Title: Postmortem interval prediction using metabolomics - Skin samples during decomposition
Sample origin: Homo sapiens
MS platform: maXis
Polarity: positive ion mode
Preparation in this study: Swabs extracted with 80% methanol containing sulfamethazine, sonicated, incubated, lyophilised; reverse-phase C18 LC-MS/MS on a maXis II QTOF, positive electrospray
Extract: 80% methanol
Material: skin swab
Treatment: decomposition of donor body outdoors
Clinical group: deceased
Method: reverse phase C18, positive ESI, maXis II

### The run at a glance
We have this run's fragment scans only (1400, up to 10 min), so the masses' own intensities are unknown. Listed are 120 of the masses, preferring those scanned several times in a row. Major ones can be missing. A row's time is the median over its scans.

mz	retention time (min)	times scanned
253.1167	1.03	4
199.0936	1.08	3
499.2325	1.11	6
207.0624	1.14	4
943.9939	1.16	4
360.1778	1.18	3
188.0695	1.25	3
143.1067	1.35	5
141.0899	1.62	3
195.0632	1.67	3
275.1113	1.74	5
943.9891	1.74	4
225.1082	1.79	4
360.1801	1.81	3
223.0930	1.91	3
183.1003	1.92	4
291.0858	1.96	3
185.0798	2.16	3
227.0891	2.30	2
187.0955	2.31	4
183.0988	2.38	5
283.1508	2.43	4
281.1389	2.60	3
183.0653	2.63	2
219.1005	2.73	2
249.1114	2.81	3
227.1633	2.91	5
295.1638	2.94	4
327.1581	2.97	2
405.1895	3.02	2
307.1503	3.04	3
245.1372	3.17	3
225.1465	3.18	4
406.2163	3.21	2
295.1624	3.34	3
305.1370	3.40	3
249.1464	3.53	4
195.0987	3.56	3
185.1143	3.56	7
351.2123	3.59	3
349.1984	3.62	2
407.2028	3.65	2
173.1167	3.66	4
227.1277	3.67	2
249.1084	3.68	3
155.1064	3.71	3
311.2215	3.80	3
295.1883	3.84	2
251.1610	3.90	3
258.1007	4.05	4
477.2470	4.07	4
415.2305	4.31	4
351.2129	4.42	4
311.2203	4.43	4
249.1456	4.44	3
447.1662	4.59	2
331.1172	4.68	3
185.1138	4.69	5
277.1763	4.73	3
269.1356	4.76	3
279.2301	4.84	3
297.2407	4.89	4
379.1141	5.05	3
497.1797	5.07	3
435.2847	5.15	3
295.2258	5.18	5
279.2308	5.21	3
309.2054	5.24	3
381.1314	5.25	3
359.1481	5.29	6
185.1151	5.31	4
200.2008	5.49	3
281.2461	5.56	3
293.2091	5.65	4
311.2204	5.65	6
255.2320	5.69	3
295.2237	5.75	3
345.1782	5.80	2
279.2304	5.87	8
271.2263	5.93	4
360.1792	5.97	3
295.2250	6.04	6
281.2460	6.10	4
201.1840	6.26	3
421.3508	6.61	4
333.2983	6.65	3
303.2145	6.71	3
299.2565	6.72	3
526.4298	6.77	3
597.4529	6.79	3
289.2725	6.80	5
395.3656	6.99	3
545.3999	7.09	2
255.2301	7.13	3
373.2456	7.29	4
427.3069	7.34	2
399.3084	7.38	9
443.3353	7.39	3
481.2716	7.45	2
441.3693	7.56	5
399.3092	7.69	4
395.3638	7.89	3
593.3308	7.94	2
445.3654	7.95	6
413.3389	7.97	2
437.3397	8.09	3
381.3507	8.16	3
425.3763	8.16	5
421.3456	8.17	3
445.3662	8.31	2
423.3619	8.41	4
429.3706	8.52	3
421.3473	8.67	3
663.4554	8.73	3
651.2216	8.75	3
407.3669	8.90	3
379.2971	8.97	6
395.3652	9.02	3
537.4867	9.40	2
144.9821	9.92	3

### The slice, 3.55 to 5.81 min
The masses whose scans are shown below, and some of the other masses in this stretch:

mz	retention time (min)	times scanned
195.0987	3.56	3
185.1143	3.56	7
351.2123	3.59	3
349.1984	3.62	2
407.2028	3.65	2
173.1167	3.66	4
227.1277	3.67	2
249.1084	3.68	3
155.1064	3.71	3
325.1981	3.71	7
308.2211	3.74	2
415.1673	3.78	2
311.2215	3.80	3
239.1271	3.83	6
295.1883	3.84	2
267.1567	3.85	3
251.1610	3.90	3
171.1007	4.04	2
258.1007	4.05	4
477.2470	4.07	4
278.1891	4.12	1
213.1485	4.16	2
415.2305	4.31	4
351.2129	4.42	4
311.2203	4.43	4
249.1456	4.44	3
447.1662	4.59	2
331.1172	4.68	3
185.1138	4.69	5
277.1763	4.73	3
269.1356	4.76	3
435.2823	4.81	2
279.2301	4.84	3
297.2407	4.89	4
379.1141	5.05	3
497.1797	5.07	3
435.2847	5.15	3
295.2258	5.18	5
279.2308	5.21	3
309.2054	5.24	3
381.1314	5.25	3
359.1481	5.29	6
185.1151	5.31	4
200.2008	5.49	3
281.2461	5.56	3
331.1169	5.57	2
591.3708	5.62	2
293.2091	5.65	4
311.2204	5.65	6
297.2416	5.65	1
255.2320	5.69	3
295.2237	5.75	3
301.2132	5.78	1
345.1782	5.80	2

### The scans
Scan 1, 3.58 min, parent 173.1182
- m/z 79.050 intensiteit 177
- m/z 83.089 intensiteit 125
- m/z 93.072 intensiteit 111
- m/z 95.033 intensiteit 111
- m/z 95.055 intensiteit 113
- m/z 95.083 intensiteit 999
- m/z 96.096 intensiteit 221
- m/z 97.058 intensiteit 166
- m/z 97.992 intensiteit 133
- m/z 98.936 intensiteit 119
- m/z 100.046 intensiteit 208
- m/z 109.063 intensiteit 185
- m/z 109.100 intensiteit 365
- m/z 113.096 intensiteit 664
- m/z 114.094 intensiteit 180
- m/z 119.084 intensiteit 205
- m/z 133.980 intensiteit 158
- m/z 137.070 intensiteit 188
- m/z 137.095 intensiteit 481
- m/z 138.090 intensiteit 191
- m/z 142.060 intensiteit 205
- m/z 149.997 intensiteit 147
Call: Ion formula probably C9H17O3+. Some main peaks are unassigned, so the spectrum may be mixed.

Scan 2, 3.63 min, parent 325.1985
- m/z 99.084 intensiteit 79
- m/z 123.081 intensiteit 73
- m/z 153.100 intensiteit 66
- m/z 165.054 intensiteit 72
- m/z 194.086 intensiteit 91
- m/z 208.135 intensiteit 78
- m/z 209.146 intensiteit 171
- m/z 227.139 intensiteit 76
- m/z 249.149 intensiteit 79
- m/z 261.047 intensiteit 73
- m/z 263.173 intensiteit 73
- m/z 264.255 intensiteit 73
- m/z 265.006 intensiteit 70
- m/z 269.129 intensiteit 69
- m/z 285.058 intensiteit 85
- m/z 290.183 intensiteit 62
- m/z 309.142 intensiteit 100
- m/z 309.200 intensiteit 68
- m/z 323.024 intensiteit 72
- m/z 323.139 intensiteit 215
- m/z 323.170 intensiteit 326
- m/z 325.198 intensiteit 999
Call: Ion formula probably C18H29O5+. This scan alone may not settle the call.

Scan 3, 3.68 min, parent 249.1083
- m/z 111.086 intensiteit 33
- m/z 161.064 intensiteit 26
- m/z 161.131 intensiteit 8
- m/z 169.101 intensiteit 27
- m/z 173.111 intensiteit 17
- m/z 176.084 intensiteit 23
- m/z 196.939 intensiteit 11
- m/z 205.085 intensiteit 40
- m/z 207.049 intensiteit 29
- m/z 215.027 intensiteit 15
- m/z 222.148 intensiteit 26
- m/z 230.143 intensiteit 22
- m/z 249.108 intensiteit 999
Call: Ion formula probably C12H18NaO4+. Another ion of the same compound would help confirm this.

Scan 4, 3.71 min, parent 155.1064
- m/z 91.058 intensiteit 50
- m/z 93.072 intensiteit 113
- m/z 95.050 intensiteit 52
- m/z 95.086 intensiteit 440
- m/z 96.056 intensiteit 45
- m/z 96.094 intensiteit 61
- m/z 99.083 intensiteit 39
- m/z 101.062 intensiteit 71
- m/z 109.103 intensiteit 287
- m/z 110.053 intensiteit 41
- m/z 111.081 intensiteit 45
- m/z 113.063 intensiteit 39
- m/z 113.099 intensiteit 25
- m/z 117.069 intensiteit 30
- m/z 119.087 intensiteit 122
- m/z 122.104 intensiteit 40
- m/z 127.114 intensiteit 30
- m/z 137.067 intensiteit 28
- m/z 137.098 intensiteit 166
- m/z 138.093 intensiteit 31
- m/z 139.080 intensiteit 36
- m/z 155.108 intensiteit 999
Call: Neutral losses: 2 H2O to 119.087, C2H4O2 to 95.086. C9H15O2+; most likely C9H14O2 as [M+H]+. No structure assigned. This scan alone may not settle the call. Confidence 0.89.

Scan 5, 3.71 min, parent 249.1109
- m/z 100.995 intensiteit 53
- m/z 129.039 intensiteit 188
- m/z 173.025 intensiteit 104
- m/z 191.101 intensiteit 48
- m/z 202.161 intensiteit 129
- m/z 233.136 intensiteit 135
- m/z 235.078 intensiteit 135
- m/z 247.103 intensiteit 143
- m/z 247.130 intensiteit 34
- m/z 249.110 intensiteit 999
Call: Ion formula probably C12H18NaO4+. Another ion of the same compound would help confirm this.

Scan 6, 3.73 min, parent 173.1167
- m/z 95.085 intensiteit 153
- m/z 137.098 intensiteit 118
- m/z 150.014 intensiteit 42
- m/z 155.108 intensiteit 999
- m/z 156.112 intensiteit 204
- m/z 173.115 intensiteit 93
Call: Neutral losses: H2O to 155.108. C9H17O3+; most likely C9H16O3 as [M+H]+. No structure assigned. This scan alone may not settle the call. Confidence 0.93.
Ranked candidates for C9H16O3 [M+H]+:
- Hexacyclonate, O=C(O)CC1(CO)CCCCC1 22%
- 6-(2-hydroxybutyl)oxan-2-one, CCC(O)CC1CCCC(=O)O1 8%
- FA 9:1+1O, O=CCCCCCCCC(=O)O 7%
- 8-oxo-nonanoic acid, CC(=O)CCCCCCC(=O)O 6%
- none of these 57%

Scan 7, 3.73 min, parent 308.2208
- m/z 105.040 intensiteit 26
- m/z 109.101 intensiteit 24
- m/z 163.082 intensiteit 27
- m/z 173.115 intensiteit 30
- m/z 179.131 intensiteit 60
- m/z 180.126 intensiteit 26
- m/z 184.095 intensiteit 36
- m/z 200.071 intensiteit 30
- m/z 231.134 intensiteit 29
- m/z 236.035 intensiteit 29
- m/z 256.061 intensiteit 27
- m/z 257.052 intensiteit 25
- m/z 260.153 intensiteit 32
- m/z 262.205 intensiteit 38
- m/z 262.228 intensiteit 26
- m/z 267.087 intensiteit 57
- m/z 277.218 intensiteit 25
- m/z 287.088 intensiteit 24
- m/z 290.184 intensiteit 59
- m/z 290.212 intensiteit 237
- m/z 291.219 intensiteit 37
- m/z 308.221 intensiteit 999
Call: Neutral losses: H2O to 290.212. Ion formula probably C18H30NO3+.

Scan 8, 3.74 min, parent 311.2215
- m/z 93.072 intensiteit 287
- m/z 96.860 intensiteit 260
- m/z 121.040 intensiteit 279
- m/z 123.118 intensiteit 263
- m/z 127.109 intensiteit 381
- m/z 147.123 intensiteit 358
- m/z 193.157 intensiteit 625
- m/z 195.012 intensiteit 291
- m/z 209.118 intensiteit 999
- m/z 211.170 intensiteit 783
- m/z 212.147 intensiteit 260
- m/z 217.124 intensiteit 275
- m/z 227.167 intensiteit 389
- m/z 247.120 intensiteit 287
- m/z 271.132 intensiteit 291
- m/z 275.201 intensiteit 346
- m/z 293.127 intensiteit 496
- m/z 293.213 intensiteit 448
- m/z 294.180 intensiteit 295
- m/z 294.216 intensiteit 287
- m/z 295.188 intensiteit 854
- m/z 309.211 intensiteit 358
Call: Neutral losses: H2O to 293.213, 2 H2O to 275.201. Fragments with one fitting formula: 123.118 C9H15+. Ranked ion formulas (unconfirmed): C18H31O4+, score 0.85.

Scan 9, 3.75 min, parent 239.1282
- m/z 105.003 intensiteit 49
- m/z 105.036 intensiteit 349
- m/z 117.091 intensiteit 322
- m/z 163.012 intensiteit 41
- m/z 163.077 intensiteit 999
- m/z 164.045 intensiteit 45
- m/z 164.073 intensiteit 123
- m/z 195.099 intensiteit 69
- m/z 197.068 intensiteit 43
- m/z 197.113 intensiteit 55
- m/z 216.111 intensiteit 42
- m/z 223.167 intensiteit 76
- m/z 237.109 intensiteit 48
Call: C13H19O4+; most likely C13H18O4 as [M+H]+. No structure assigned. Confidence 0.92. Class: Benzene and substituted derivatives. This scan alone may not settle the call.

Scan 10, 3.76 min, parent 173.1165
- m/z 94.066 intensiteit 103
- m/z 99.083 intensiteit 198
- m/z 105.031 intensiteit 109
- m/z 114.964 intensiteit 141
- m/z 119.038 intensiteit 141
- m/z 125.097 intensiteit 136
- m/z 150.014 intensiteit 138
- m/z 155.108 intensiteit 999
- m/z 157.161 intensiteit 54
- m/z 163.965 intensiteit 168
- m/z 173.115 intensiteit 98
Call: Neutral losses: H2O to 155.108. Ion formula probably C9H17O3+. Confidence 0.65.
Ranked candidates for C9H16O3 [M+H]+:
- 4-oxononanoic acid, CCCCCC(=O)CCC(=O)O 16%
- 7,8,12-trioxaspiro[5.6]dodecane, C1CCC2(CC1)OCCCOO2 7%
- 1,7-dioxaspiro[5.5]undecan-5-ol, OC1CCCOC12CCCCO2 3%
- none of these 74%

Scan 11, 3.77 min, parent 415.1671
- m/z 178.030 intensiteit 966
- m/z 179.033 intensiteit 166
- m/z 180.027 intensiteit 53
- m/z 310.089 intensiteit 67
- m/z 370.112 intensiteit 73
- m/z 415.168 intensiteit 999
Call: Likely Diltiazem, COc1ccc(C2Sc3ccccc3N(CCN(C)C)C(=O)C2OC(C)=O)cc1 (C22H26N2O4S, [M+H]+). Confidence 0.85.
Ranked candidates for C22H26N2O4S [M+H]+:
- Diltiazem, COc1ccc(C2Sc3ccccc3N(CCN(C)C)C(=O)C2OC(C)=O)cc1 85%
- none of these 15%

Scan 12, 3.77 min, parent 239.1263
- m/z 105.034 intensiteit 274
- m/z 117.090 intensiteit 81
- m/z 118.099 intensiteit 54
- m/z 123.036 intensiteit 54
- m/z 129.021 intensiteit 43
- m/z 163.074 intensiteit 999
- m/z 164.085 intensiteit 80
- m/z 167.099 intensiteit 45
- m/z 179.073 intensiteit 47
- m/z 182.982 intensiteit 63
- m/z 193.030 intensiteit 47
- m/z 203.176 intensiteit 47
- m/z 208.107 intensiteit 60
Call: C13H19O4+; most likely C13H18O4 as [M+H]+. No structure assigned. This scan alone may not settle the call. Confidence 0.93.

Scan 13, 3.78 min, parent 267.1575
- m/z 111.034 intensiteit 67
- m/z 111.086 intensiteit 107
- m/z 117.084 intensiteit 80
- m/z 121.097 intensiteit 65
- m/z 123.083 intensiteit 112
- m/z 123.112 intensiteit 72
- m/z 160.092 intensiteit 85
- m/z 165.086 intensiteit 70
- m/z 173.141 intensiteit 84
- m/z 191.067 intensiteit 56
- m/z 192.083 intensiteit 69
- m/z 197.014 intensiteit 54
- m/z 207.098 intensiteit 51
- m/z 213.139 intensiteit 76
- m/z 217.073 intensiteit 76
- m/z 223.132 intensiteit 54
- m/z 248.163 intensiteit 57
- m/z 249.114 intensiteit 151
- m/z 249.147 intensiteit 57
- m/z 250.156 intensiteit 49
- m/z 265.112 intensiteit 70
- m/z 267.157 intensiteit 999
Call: Neutral losses: H2O to 249.147. Ion formula probably C15H23O4+. This scan alone may not settle the call.

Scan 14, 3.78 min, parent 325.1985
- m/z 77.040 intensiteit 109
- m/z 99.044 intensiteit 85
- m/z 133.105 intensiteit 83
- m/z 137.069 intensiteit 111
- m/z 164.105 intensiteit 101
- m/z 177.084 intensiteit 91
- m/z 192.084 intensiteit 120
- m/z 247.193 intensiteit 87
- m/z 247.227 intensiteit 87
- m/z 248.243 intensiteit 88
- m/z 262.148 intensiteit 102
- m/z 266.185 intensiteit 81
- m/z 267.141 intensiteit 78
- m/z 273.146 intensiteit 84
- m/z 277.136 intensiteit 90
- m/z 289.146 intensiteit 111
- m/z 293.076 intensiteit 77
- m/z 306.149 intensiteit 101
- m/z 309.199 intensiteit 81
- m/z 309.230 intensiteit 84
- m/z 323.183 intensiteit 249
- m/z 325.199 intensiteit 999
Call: Ion formula probably C18H29O5+. This scan alone may not settle the call.

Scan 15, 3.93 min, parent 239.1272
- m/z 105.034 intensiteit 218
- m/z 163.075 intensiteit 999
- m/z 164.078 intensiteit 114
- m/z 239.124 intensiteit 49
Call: C13H19O4+; most likely C13H18O4 as [M+H]+. No structure assigned. Confidence 1.00.

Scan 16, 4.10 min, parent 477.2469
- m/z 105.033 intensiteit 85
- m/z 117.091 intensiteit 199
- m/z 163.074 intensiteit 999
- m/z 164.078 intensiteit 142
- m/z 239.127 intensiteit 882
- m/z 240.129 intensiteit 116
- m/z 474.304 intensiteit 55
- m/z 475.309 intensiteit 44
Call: Composition C26H37O8+; not identified further. Confidence 0.99.

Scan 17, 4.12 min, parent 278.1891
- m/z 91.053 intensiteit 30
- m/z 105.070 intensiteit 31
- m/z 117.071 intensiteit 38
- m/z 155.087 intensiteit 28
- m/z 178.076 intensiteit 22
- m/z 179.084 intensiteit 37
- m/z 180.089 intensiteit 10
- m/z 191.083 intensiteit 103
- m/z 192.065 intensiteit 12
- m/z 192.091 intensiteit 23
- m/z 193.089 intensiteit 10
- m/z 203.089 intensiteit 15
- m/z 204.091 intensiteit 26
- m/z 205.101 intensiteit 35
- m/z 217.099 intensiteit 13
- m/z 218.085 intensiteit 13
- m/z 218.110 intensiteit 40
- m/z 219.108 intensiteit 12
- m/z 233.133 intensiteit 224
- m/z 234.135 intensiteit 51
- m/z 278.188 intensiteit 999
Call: Composition C20H24N+; not identified further. Confidence 1.00. Class: Dibenzocycloheptenes.

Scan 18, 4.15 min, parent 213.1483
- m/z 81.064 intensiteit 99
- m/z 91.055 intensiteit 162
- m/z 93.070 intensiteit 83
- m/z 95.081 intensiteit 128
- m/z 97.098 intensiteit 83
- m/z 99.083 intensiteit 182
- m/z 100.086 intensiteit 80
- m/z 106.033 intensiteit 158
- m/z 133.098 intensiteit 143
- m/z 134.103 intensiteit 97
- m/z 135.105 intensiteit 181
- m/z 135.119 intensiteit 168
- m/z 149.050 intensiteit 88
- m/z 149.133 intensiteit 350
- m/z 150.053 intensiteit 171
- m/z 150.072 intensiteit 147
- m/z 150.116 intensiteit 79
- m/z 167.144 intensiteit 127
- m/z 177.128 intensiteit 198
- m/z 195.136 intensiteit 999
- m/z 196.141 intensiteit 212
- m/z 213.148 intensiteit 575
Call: Composition C12H21O3+; not identified further. Confidence 0.97.
Ranked candidates for C12H20O3 [M+H]+:
- Dihydrojasmonic Acid, CCCCCC1C(=O)CCC1CC(=O)O 9%
- Alkyldihydropyrone C, CCC(C)CCC1CC(O)=C(C)C(=O)O1 7%
- none of these 84%

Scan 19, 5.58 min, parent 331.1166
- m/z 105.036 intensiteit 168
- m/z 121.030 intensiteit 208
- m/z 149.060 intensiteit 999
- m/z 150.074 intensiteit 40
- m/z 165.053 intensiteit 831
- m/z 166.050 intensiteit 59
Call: C18H19O6+; most likely C18H18O6 as [M+H]+. No structure assigned. Confidence 0.94.
Ranked candidates for C18H18O6 [M+H]+:
- O=C(OCCOCCOC(=O)c1ccc(O)cc1)c1ccccc1 (in silico) 15%
- O=C(OCCOCCOC(=O)c1ccccc1O)c1ccccc1 (in silico) 3%
- none of these 82%

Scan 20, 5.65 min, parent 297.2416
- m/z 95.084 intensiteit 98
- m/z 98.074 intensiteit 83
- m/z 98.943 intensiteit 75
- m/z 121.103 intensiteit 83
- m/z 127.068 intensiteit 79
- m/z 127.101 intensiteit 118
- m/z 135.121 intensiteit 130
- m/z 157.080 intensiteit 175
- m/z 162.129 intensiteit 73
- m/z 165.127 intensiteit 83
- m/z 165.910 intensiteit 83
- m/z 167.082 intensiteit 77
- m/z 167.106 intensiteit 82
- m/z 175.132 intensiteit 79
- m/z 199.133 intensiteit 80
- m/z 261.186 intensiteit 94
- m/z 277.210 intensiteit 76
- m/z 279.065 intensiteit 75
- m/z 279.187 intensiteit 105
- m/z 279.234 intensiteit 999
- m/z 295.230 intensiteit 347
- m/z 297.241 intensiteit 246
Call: Composition C18H33O3+; not identified further. Confidence 0.93.

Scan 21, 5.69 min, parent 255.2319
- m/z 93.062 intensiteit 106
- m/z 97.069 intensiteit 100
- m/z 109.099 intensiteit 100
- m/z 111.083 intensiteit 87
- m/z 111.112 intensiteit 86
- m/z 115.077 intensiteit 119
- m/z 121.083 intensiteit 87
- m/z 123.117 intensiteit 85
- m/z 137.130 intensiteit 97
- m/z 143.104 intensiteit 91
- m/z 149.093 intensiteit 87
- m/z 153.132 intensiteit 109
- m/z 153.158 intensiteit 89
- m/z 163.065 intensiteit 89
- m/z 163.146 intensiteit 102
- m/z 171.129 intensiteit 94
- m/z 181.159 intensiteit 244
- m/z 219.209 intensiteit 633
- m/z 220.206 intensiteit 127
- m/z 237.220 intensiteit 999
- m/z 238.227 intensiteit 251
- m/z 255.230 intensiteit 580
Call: Composition C16H31O2+; not identified further. Confidence 0.98.
Ranked candidates for C16H30O2 [M+H]+:
- 5-Dodecyldihydro-2(3H)-furanone, CCCCCCCCCCCCC1CCC(=O)O1 13%
- none of these 87%

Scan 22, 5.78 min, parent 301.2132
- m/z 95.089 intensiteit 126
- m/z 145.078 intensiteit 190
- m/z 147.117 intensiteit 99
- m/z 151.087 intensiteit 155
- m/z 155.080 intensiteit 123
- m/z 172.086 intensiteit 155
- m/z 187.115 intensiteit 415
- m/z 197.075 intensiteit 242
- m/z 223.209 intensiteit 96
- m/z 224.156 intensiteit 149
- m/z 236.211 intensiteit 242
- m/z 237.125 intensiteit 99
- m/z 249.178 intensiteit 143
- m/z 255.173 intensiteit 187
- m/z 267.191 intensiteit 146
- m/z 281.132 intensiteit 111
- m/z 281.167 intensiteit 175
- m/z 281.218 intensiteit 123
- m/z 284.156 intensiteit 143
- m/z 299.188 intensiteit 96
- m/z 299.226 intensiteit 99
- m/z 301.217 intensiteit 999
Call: Neutral losses: C2H6O to 255.173. Composition C18H30NaO2+; not identified further. Another ion of the same compound would help confirm this.

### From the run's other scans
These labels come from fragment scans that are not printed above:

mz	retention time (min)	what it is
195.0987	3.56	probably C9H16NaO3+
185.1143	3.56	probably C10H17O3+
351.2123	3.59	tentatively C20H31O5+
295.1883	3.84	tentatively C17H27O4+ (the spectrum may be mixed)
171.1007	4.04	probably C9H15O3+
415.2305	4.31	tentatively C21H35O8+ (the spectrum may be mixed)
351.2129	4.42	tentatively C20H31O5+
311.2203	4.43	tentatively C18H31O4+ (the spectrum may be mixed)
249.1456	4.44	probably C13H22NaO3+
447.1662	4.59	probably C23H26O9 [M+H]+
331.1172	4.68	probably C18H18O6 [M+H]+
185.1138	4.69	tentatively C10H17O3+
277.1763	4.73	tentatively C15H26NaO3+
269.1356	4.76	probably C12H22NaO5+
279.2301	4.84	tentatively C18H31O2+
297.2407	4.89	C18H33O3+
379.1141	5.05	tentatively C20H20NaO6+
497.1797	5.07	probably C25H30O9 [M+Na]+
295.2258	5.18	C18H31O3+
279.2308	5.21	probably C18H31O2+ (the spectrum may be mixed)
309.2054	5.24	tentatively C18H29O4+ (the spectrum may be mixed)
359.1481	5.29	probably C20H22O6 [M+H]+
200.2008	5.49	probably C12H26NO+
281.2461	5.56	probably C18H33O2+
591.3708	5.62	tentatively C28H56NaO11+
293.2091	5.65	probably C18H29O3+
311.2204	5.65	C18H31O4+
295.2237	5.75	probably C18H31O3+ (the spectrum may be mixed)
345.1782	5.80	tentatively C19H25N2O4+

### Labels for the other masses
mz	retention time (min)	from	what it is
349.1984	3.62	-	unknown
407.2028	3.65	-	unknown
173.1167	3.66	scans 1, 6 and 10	probably C9H16O3 [M+H]+
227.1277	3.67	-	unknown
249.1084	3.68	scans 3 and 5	tentatively C12H18NaO4+
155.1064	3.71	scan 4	probably C9H14O2 [M+H]+
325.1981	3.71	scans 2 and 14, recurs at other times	tentatively C18H29O5+ (perhaps background, or a peak's tail)
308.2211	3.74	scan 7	tentatively C18H30NO3+
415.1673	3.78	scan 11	likely Diltiazem, C22H26N2O4S [M+H]+
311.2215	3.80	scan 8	unknown
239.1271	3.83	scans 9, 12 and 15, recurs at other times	probably C13H18O4 [M+H]+ (perhaps background, or a peak's tail)
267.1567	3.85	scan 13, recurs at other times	tentatively C15H23O4+ (perhaps background, or a peak's tail)
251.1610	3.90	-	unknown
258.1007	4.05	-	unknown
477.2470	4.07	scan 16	C26H37O8+
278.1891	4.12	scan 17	C20H24N+
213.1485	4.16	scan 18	C12H21O3+
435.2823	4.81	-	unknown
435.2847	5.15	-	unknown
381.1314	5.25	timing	probably [M+Na]+ of the molecule that gives 359.1481 (C20H22O6)
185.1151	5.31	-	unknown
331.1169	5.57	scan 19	probably C18H18O6 [M+H]+
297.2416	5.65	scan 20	C18H33O3+
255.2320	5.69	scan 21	C16H31O2+
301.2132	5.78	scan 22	probably C18H30NaO2+

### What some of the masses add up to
- At 5.29 min, 2 masses probably come from one molecule, C20H22O6: 359.1481 [M+H]+ and 381.1314 [M+Na]+.